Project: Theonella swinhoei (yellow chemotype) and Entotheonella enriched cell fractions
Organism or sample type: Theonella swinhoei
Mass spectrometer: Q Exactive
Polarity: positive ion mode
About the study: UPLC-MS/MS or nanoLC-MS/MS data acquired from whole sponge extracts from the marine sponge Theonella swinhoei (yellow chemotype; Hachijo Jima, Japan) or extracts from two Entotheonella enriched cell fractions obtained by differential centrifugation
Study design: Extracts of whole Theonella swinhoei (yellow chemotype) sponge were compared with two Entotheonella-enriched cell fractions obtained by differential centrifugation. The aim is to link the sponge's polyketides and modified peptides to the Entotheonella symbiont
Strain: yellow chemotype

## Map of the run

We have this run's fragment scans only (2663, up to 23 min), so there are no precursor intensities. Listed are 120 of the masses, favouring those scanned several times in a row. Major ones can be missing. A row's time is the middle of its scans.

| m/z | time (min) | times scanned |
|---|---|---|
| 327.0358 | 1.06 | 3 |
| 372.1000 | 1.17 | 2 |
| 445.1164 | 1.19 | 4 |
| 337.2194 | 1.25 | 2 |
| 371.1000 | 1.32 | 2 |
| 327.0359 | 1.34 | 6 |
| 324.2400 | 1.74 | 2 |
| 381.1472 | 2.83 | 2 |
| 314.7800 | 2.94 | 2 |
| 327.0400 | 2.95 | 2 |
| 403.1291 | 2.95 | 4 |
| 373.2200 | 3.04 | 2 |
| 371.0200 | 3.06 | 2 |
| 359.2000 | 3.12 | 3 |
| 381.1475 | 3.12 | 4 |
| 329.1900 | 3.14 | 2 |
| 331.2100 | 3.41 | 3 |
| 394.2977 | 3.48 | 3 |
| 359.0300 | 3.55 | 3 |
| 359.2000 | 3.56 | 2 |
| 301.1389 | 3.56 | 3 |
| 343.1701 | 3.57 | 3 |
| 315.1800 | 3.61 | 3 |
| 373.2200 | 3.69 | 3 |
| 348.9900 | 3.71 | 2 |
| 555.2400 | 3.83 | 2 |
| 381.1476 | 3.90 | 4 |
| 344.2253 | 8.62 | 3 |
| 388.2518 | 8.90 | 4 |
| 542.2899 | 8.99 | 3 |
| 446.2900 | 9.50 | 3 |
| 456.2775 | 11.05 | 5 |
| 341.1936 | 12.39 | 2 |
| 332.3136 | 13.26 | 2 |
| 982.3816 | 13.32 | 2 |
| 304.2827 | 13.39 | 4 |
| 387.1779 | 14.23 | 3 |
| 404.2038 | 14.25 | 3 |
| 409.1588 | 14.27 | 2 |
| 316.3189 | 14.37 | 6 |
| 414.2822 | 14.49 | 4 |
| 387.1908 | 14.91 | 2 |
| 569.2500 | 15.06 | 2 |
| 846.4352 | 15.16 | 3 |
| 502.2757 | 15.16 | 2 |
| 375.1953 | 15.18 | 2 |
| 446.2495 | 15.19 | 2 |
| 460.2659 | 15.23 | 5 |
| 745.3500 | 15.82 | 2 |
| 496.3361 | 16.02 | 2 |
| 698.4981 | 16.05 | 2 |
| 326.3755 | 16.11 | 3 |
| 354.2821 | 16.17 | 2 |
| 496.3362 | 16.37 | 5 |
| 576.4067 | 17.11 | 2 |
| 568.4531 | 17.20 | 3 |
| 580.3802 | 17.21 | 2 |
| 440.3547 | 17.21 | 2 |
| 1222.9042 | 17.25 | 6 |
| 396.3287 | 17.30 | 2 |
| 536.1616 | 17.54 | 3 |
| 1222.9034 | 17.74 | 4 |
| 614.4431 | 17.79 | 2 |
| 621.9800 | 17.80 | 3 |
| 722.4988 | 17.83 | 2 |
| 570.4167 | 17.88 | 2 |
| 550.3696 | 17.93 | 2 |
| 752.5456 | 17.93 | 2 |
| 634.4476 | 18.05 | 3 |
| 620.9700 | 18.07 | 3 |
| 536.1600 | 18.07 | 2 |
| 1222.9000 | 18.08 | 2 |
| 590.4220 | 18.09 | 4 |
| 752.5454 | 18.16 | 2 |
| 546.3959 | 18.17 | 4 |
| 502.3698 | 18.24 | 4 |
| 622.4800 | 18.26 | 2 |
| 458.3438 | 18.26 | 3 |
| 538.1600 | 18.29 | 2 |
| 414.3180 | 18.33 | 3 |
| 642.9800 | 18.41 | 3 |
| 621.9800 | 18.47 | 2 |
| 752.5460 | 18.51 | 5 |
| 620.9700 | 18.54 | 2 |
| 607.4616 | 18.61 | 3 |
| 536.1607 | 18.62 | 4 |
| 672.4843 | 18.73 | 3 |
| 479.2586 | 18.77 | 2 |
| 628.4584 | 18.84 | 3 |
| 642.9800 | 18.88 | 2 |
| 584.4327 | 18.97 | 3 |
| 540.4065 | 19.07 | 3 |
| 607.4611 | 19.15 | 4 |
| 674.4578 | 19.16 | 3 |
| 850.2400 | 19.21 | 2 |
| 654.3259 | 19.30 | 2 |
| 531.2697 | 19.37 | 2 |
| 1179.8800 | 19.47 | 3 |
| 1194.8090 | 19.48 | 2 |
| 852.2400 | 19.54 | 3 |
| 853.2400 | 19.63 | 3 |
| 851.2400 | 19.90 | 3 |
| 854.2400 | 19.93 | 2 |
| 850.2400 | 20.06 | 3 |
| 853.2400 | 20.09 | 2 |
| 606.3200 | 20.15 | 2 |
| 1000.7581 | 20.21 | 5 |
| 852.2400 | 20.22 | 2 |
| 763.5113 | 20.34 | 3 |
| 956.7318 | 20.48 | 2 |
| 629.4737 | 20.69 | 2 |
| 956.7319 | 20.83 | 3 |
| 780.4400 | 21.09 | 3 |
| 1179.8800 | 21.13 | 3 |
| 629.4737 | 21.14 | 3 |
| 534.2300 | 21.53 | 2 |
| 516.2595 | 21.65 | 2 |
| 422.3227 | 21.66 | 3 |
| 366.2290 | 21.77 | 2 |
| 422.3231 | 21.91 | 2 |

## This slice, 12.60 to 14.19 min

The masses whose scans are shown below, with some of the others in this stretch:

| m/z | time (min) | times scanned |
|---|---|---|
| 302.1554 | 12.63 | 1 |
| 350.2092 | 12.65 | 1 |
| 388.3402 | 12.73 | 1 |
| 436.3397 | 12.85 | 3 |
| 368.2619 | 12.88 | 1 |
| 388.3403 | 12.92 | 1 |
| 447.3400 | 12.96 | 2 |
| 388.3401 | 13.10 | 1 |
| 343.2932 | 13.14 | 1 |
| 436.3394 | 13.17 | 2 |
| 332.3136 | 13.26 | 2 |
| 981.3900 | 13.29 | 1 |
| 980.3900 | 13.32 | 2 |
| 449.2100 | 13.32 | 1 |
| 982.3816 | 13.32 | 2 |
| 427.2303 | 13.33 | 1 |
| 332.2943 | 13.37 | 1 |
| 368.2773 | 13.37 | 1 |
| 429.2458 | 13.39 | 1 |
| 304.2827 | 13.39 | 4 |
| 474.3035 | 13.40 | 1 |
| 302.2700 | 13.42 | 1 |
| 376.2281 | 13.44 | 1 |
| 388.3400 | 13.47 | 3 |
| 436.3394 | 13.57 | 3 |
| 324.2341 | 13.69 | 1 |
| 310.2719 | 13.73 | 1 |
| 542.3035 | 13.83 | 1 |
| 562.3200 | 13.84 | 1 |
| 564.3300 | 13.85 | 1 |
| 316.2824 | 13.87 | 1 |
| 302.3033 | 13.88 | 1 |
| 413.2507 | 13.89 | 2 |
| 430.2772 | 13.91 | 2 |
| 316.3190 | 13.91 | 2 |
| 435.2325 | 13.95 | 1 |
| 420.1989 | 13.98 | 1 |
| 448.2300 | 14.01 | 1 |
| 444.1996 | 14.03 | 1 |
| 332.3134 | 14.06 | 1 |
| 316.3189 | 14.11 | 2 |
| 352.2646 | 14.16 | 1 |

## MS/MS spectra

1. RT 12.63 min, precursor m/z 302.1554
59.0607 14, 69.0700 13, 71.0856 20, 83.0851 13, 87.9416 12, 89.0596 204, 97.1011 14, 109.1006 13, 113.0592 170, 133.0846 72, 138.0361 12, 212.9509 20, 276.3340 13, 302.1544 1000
Candidate ion formulas, none certain: C12H25NNaO6+ 0.21. Small ions: 109.1006 C8H13+, 97.1011 C7H13+, 89.0596 C4H9O2+, 83.0851 C6H11+, 71.0856 C5H11+, 69.0700 C5H9+, 59.0607 C2H7N2+.

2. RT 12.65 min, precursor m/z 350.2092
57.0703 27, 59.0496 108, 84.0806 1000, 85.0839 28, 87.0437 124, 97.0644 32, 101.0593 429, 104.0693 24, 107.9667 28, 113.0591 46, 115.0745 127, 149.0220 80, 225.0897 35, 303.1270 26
Candidate ion formulas, none certain: C23H28NO2+ 0.85. Assuming C23H28NO2+: peaks explained: 115.0745 C6H11O2+, 113.0591 C6H9O2+, 101.0593 C5H9O2+, 87.0437 C4H7O2+, 84.0806 C5H10N+, 59.0496 C3H7O+.

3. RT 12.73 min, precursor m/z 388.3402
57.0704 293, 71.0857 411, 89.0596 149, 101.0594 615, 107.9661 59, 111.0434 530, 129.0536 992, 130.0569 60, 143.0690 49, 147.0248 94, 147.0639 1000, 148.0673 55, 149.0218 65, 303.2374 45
Likely Di(2-ethylhexyl) adipate, CCCCC(CC)COC(=O)CCCCC(=O)OCC(CC)CCCC (C22H42O4, [M+NH4]+). Likely class: Fatty Acyls.
Peak formulas, by exact mass:
147.0639 = C6H11O4+
143.0690 = C7H11O3+
129.0536 = C6H9O3+
111.0434 = C6H7O2+
101.0594 = C5H9O2+
71.0857 = C5H11+
57.0704 = C4H9+ (*CCCC)
Chance of each structure for C22H42O4 [M+NH4]+:
Di(2-ethylhexyl) adipate, CCCCC(CC)COC(=O)CCCCC(=O)OCC(CC)CCCC (0.77)
something else (0.23)

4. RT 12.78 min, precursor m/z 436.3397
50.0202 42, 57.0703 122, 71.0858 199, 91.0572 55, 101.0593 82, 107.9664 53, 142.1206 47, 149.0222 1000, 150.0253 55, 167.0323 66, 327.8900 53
Likely formula C26H42O4 ([M+NH4]+, ion C26H46NO4+). Likely class: Benzene and substituted derivatives.
Peak formulas, by exact mass:
167.0323 = C8H7O4+
149.0222 = C8H5O3+
101.0593 = C5H9O2+
71.0858 = C5H11+
57.0703 = C4H9+
Chance of each structure for C26H42O4 [M+NH4]+:
Dinonyl phthalate, CCCCCCCCCOC(=O)c1ccccc1C(=O)OCCCCCCCCC (0.11)
Octyl decyl phthalate, CCCCCCCCCCOC(=O)c1ccccc1C(=O)OCCCCCCCC (0.05)
1-O-heptyl 2-O-undecyl benzene-1,2-dicarboxylate, CCCCCCCCCCCOC(=O)c1ccccc1C(=O)OCCCCCCC (0.04)
bis(2-ethylheptyl) benzene-1,2-dicarboxylate, CCCCCC(CC)COC(=O)c1ccccc1C(=O)OCC(CC)CCCCC (0.03)
something else (0.77)

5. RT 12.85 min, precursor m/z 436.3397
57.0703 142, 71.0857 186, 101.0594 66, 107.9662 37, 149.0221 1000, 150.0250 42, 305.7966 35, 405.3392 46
[M+NH4]+ of C26H42O4; probably Diisononyl phthalate, CC(C)CCCCCCOC(=O)c1ccccc1C(=O)OCCCCCCC(C)C or a near isomer. Likely class: Benzene and substituted derivatives.
Peak formulas, by exact mass:
149.0221 = C8H5O3+
101.0594 = C5H9O2+
71.0857 = C5H11+
57.0703 = C4H9+
Chance of each structure for C26H42O4 [M+NH4]+:
Diisononyl phthalate, CC(C)CCCCCCOC(=O)c1ccccc1C(=O)OCCCCCCC(C)C (0.40)
Bis(3,5,5-trimethylhexyl) phthalate, CC(CCOC(=O)c1ccccc1C(=O)OCCC(C)CC(C)(C)C)CC(C)(C)C (0.06)
Dinonyl phthalate, CCCCCCCCCOC(=O)c1ccccc1C(=O)OCCCCCCCCC (0.04)
something else (0.50)

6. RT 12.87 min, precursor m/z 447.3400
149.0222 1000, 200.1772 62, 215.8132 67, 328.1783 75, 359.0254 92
Best ion formula, uncertain: C26H48NaO4+.

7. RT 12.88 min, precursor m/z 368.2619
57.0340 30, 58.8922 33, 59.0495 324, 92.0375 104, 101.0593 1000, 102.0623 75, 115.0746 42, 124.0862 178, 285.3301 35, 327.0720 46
Small ions: 124.0862 C6H10N3+, 101.0593 C5H9O2+.

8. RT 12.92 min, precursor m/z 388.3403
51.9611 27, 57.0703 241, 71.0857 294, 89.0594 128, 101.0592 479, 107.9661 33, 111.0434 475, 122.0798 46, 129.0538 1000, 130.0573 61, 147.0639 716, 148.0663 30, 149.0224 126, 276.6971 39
Likely Di(2-ethylhexyl) adipate, CCCCC(CC)COC(=O)CCCCC(=O)OCC(CC)CCCC (C22H42O4, [M+NH4]+). Likely class: Fatty Acyls.
Peak formulas, by exact mass:
147.0639 = C6H11O4+
129.0538 = C6H9O3+
111.0434 = C6H7O2+
101.0592 = C5H9O2+
71.0857 = C5H11+
57.0703 = C4H9+ (*CCCC)
Chance of each structure for C22H42O4 [M+NH4]+:
Di(2-ethylhexyl) adipate, CCCCC(CC)COC(=O)CCCCC(=O)OCC(CC)CCCC (0.77)
something else (0.23)

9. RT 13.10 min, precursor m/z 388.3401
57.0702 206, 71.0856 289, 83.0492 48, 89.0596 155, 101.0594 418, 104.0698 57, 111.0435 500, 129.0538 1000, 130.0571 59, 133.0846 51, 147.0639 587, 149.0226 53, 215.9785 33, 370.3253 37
Likely Di(2-ethylhexyl) adipate, CCCCC(CC)COC(=O)CCCCC(=O)OCC(CC)CCCC (C22H42O4, [M+NH4]+). Likely class: Fatty Acyls.
Peak formulas, by exact mass:
147.0639 = C6H11O4+
129.0538 = C6H9O3+
111.0435 = C6H7O2+
101.0594 = C5H9O2+
83.0492 = C5H7O+
71.0856 = C5H11+
57.0702 = C4H9+ (*CCCC)
Chance of each structure for C22H42O4 [M+NH4]+:
Di(2-ethylhexyl) adipate, CCCCC(CC)COC(=O)CCCCC(=O)OCC(CC)CCCC (0.77)
something else (0.23)

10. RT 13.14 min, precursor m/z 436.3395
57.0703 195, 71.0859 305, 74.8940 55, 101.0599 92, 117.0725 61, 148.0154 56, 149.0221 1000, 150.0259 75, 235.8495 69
[M+NH4]+ of C26H42O4; probably Diisononyl phthalate, CC(C)CCCCCCOC(=O)c1ccccc1C(=O)OCCCCCCC(C)C or a near isomer. Likely class: Benzene and substituted derivatives.
Peak formulas, by exact mass:
149.0221 = C8H5O3+
101.0599 = C5H9O2+
71.0859 = C5H11+
57.0703 = C4H9+
Chance of each structure for C26H42O4 [M+NH4]+:
Diisononyl phthalate, CC(C)CCCCCCOC(=O)c1ccccc1C(=O)OCCCCCCC(C)C (0.40)
Bis(3,5,5-trimethylhexyl) phthalate, CC(CCOC(=O)c1ccccc1C(=O)OCCC(C)CC(C)(C)C)CC(C)(C)C (0.06)
Dinonyl phthalate, CCCCCCCCCOC(=O)c1ccccc1C(=O)OCCCCCCCCC (0.04)
something else (0.50)

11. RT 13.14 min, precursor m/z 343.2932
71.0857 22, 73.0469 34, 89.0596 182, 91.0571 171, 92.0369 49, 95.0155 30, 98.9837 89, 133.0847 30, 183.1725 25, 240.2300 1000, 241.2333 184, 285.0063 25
Ion formula C19H39N2O3+; adduct and structure open. Likely class: Carboxylic acids and derivatives.
Peak formulas, by exact mass:
240.2300 = C15H30NO+

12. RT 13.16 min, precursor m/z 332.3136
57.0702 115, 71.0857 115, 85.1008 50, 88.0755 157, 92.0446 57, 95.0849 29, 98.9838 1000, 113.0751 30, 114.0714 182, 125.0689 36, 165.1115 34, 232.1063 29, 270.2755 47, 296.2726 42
Ion formula C19H42NO3+; adduct and structure open. A better scan would help confirm this. Some main peaks are unassigned, so the spectrum may be mixed.

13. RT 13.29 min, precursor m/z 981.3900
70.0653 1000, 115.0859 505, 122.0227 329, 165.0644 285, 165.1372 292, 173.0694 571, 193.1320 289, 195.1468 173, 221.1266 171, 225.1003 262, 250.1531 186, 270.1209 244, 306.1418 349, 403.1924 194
Small ions: 165.1372 C10H17N2+, 115.0859 C5H11N2O+, 70.0653 C4H8N+.

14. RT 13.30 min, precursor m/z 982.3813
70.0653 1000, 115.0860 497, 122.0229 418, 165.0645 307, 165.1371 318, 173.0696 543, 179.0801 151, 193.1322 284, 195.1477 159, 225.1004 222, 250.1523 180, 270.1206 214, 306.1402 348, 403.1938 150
Small ions: 165.1371 C10H17N2+, 115.0860 C5H11N2O+, 70.0653 C4H8N+.

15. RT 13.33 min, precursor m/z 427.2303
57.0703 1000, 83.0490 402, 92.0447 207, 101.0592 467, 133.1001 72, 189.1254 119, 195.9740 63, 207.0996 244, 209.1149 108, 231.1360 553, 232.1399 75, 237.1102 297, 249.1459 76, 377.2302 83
Small ions: 133.1001 C10H13+, 101.0592 C5H9O2+, 83.0490 C5H7O+.

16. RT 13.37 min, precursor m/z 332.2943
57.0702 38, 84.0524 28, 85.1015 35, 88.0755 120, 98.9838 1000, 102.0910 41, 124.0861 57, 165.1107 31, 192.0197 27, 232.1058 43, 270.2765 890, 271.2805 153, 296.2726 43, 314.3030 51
Small ions: 124.0861 C6H10N3+, 88.0755 C4H10NO+.

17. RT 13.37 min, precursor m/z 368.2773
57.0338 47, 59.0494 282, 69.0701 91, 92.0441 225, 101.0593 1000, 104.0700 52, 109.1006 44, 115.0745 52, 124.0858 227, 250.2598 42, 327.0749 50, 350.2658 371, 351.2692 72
Ion formula C21H38NO4+; adduct and structure open.
Peak formulas, by exact mass:
350.2658 = C21H36NO3+ (loss of H2O)
115.0745 = C6H11O2+
109.1006 = C8H13+
104.0700 = C4H10NO2+
101.0593 = C5H9O2+
69.0701 = C5H9+
59.0494 = C3H7O+
57.0338 = C3H5O+

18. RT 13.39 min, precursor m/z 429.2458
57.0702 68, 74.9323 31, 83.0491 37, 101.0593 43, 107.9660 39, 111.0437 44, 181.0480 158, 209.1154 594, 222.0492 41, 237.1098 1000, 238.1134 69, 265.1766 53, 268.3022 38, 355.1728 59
Likely formula C22H36O8 ([M+H]+, ion C22H37O8+).
Peak formulas, by exact mass:
355.1728 = C18H27O7+ (loss of C4H10O)
237.1098 = C13H17O4+
209.1154 = C12H17O3+
181.0480 = C9H9O4+
111.0437 = C6H7O2+
101.0593 = C5H9O2+
57.0702 = C4H9+

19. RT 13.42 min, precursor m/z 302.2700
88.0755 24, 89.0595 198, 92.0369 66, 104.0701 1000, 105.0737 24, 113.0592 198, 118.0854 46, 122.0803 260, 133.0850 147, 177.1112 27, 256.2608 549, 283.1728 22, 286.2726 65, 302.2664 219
Small ions: 133.0850 C6H13O3+, 122.0803 C4H12NO3+, 104.0701 C4H10NO2+, 89.0595 C4H9O2+.

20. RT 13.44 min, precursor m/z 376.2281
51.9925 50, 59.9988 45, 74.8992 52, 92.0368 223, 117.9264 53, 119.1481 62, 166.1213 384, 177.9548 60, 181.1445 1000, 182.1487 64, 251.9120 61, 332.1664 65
Candidate ion formulas, none certain: C22H34NO2S+ 0.26.

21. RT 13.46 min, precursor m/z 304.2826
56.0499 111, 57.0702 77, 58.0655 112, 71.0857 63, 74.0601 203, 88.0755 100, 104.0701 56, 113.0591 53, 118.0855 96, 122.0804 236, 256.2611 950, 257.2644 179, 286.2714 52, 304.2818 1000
Ion formula C17H38NO3+; adduct and structure open. Likely class: Organonitrogen compounds.
Peak formulas, by exact mass:
304.2818 = C17H38NO3+ precursor
286.2714 = C17H36NO2+ (loss of H2O)
256.2611 = C16H34NO+ (loss of CH4O2)
122.0804 = C4H12NO3+
118.0855 = C5H12NO2+
113.0591 = C6H9O2+
104.0701 = C4H10NO2+
88.0755 = C4H10NO+
74.0601 = C3H8NO+
71.0857 = C5H11+
58.0655 = C3H8N+
57.0702 = C4H9+
56.0499 = C3H6N+

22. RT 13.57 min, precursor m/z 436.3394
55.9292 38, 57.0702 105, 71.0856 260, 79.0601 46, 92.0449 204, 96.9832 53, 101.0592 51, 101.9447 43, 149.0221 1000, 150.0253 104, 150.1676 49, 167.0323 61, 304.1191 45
[M+NH4]+ of C26H42O4; probably Diisononyl phthalate, CC(C)CCCCCCOC(=O)c1ccccc1C(=O)OCCCCCCC(C)C or a near isomer. Likely class: Benzene and substituted derivatives.
Peak formulas, by exact mass:
167.0323 = C8H7O4+
149.0221 = C8H5O3+
101.0592 = C5H9O2+
71.0856 = C5H11+
57.0702 = C4H9+
Chance of each structure for C26H42O4 [M+NH4]+:
Diisononyl phthalate, CC(C)CCCCCCOC(=O)c1ccccc1C(=O)OCCCCCCC(C)C (0.39)
Bis(3,5,5-trimethylhexyl) phthalate, CC(CCOC(=O)c1ccccc1C(=O)OCCC(C)CC(C)(C)C)CC(C)(C)C (0.06)
Dinonyl phthalate, CCCCCCCCCOC(=O)c1ccccc1C(=O)OCCCCCCCCC (0.04)
something else (0.51)

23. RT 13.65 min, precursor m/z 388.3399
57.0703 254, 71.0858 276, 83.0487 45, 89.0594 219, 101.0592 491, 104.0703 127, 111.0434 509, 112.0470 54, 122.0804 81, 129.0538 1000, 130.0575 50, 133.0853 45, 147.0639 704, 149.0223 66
Likely Di(2-ethylhexyl) adipate, CCCCC(CC)COC(=O)CCCCC(=O)OCC(CC)CCCC (C22H42O4, [M+NH4]+). Likely class: Fatty Acyls.
Peak formulas, by exact mass:
147.0639 = C6H11O4+
129.0538 = C6H9O3+
111.0434 = C6H7O2+
101.0592 = C5H9O2+
83.0487 = C5H7O+
71.0858 = C5H11+
57.0703 = C4H9+ (*CCCC)
Chance of each structure for C22H42O4 [M+NH4]+:
Di(2-ethylhexyl) adipate, CCCCC(CC)COC(=O)CCCCC(=O)OCC(CC)CCCC (0.77)
something else (0.23)

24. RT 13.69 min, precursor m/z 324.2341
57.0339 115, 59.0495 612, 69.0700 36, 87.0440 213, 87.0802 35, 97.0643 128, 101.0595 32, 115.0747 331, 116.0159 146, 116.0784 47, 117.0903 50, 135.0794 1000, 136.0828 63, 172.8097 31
Small ions: 135.0794 C9H11O+, 117.0903 C6H13O2+, 115.0747 C6H11O2+, 97.0643 C6H9O+, 87.0440 C4H7O2+.

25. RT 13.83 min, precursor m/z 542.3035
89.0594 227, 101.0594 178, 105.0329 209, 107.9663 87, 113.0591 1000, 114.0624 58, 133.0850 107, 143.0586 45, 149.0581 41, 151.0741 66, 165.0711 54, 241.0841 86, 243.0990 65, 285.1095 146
Candidate ion formulas, none certain: C26H44N3O9+ 0.22. Small ions: 133.0850 C6H13O3+, 113.0591 C6H9O2+, 101.0594 C5H9O2+, 89.0594 C4H9O2+.

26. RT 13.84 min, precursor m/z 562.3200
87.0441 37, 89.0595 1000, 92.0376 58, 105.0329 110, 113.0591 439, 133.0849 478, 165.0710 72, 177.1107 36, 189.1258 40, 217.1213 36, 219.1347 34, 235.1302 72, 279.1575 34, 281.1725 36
Small ions: 133.0849 C6H13O3+, 113.0591 C6H9O2+, 89.0595 C4H9O2+.

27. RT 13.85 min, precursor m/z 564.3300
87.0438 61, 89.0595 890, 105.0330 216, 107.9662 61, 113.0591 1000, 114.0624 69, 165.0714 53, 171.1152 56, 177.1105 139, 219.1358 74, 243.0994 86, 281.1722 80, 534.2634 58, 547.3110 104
Candidate ion formulas, none certain: C31H50NO6S+ 0.11. Small ions: 171.1152 C13H15+, 113.0591 C6H9O2+, 89.0595 C4H9O2+, 87.0438 C4H7O2+.

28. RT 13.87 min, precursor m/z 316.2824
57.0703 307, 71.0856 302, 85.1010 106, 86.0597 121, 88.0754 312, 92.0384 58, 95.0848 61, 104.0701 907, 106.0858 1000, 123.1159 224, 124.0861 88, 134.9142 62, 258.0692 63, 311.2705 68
Likely formula C18H37NO3 ([M+H]+, ion C18H38NO3+).
Peak formulas, by exact mass:
123.1159 = C9H15+
106.0858 = C4H12NO2+
104.0701 = C4H10NO2+
95.0848 = C7H11+
88.0754 = C4H10NO+
86.0597 = C4H8NO+
85.1010 = C6H13+
71.0856 = C5H11+
57.0703 = C4H9+
Chance of each structure for C18H37NO3 [M+H]+:
N-[2-(2-hydroxyethoxy)ethyl]tetradecanamide, CCCCCCCCCCCCCC(=O)NCCOCCO (0.13)
something else (0.87)

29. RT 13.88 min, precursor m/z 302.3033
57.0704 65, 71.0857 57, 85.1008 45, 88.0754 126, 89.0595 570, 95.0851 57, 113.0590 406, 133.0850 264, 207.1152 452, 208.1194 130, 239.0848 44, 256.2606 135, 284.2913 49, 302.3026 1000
Best ion formula, uncertain: C18H40NO2+. The call may need more than this one scan.

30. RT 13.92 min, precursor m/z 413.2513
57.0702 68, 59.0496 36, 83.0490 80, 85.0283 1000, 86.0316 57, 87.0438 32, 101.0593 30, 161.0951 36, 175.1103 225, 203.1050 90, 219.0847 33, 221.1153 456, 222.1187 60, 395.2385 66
Likely formula C22H36O7 ([M+H]+, ion C22H37O7+).
Peak formulas, by exact mass:
221.1153 = C13H17O3+
203.1050 = C13H15O2+
175.1103 = C12H15O+
85.0283 = C4H5O2+
83.0490 = C5H7O+
57.0702 = C4H9+

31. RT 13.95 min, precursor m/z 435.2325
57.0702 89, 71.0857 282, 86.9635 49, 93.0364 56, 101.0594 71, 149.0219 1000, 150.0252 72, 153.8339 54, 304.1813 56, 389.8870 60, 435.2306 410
Elutes with scan 30, and together they fit one molecule, C22H36O7, as [M+H]+ there and [M+Na]+ here. So this ion is probably C22H36NaO7+.
Peak formulas, by exact mass:
435.2306 = C22H36NaO7+ precursor
149.0219 = C8H5O3+
101.0594 = C5H9O2+
71.0857 = C5H11+
57.0702 = C4H9+

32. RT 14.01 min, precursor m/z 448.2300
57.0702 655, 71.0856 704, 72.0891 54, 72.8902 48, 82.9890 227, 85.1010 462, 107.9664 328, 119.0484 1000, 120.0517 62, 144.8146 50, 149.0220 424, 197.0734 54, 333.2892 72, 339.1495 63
Best ion formula, uncertain: C24H34NO7+.
Peak formulas, by exact mass:
149.0220 = C8H5O3+
119.0484 = C8H7O+
85.1010 = C6H13+
71.0856 = C5H11+
57.0702 = C4H9+

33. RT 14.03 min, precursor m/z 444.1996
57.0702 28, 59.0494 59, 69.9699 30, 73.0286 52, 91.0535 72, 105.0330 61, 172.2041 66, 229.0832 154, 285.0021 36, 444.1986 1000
Small ions: 91.0535 C7H7+, 73.0286 C3H5O2+, 59.0494 C3H7O+, 57.0702 C4H9+.

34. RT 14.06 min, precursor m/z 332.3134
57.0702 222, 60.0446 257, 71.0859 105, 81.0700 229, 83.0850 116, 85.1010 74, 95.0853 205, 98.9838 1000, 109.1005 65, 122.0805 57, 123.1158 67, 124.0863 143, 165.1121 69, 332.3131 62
Best ion formula, uncertain: C19H42NO3+. Some main peaks are unassigned, so the spectrum may be mixed.

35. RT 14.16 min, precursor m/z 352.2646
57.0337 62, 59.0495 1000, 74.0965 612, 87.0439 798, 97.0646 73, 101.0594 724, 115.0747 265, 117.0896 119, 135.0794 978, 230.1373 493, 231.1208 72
Small ions: 135.0794 C9H11O+, 115.0747 C6H11O2+, 101.0594 C5H9O2+, 97.0646 C6H9O+, 87.0439 C4H7O2+, 74.0965 C4H12N+, 59.0495 C3H7O+, 57.0337 C3H5O+.

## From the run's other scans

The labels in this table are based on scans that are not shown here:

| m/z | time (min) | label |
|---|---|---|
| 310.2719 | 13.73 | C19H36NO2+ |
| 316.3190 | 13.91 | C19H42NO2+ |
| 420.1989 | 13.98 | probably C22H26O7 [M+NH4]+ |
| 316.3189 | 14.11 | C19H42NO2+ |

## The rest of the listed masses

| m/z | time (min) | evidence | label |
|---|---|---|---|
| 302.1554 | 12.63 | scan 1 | no label |
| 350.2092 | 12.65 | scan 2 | no label |
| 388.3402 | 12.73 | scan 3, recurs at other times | likely Di(2-ethylhexyl) adipate, C22H42O4 [M+NH4]+, usually a lab contaminant (perhaps background, or a peak's tail) |
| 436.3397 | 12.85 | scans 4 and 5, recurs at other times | likely Diisononyl phthalate or an isomer, C26H42O4 [M+NH4]+, usually a lab contaminant (perhaps background, or a peak's tail) |
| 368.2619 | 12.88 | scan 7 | no label |
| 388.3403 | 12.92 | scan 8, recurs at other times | likely Di(2-ethylhexyl) adipate, C22H42O4 [M+NH4]+, usually a lab contaminant (perhaps background, or a peak's tail) |
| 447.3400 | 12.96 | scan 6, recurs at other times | tentatively C26H48NaO4+ (perhaps background, or a peak's tail) |
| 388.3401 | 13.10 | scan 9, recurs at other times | likely Di(2-ethylhexyl) adipate, C22H42O4 [M+NH4]+, usually a lab contaminant (perhaps background, or a peak's tail) |
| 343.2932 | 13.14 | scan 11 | C19H39N2O3+ |
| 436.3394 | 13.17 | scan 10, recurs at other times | likely Diisononyl phthalate or an isomer, C26H42O4 [M+NH4]+, usually a lab contaminant (perhaps background, or a peak's tail) |
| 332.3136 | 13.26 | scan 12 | probably C19H42NO3+ (the spectrum may be mixed) |
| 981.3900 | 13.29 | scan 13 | no label |
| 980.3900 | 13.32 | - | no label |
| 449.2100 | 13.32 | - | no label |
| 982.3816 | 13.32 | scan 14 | no label |
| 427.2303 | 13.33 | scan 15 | no label |
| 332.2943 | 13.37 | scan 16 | no label |
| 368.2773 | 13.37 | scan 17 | C21H38NO4+ |
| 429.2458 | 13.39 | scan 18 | probably C22H36O8 [M+H]+ |
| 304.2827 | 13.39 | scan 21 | C17H38NO3+ |
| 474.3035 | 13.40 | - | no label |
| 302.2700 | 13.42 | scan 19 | no label |
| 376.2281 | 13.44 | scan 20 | no label |
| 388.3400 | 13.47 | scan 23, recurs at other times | likely Di(2-ethylhexyl) adipate, C22H42O4 [M+NH4]+, usually a lab contaminant (perhaps background, or a peak's tail) |
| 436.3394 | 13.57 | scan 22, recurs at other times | likely Diisononyl phthalate or an isomer, C26H42O4 [M+NH4]+, usually a lab contaminant (perhaps background, or a peak's tail) |
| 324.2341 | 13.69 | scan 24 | no label |
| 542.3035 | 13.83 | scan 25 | no label |
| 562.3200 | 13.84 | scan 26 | no label |
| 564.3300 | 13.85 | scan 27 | no label |
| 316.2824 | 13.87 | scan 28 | probably C18H37NO3 [M+H]+ |
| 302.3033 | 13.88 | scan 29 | tentatively C18H40NO2+ |
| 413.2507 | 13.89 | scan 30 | probably C22H36O7 [M+H]+ |
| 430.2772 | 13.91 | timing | probably [M+NH4]+ of the molecule that gives 413.2507 (C22H36O7) |
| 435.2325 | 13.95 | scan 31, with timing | probably [M+Na]+ of the molecule that gives 413.2507 (C22H36O7) |
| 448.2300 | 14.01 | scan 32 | tentatively C24H34NO7+ |
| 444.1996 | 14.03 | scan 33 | no label |
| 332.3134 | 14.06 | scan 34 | tentatively C19H42NO3+ (the spectrum may be mixed) |
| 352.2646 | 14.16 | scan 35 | no label |

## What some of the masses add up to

- At 13.89 min, 3 masses probably come from one molecule, C22H36O7: 413.2507 [M+H]+, 435.2325 [M+Na]+ and 430.2772 [M+NH4]+.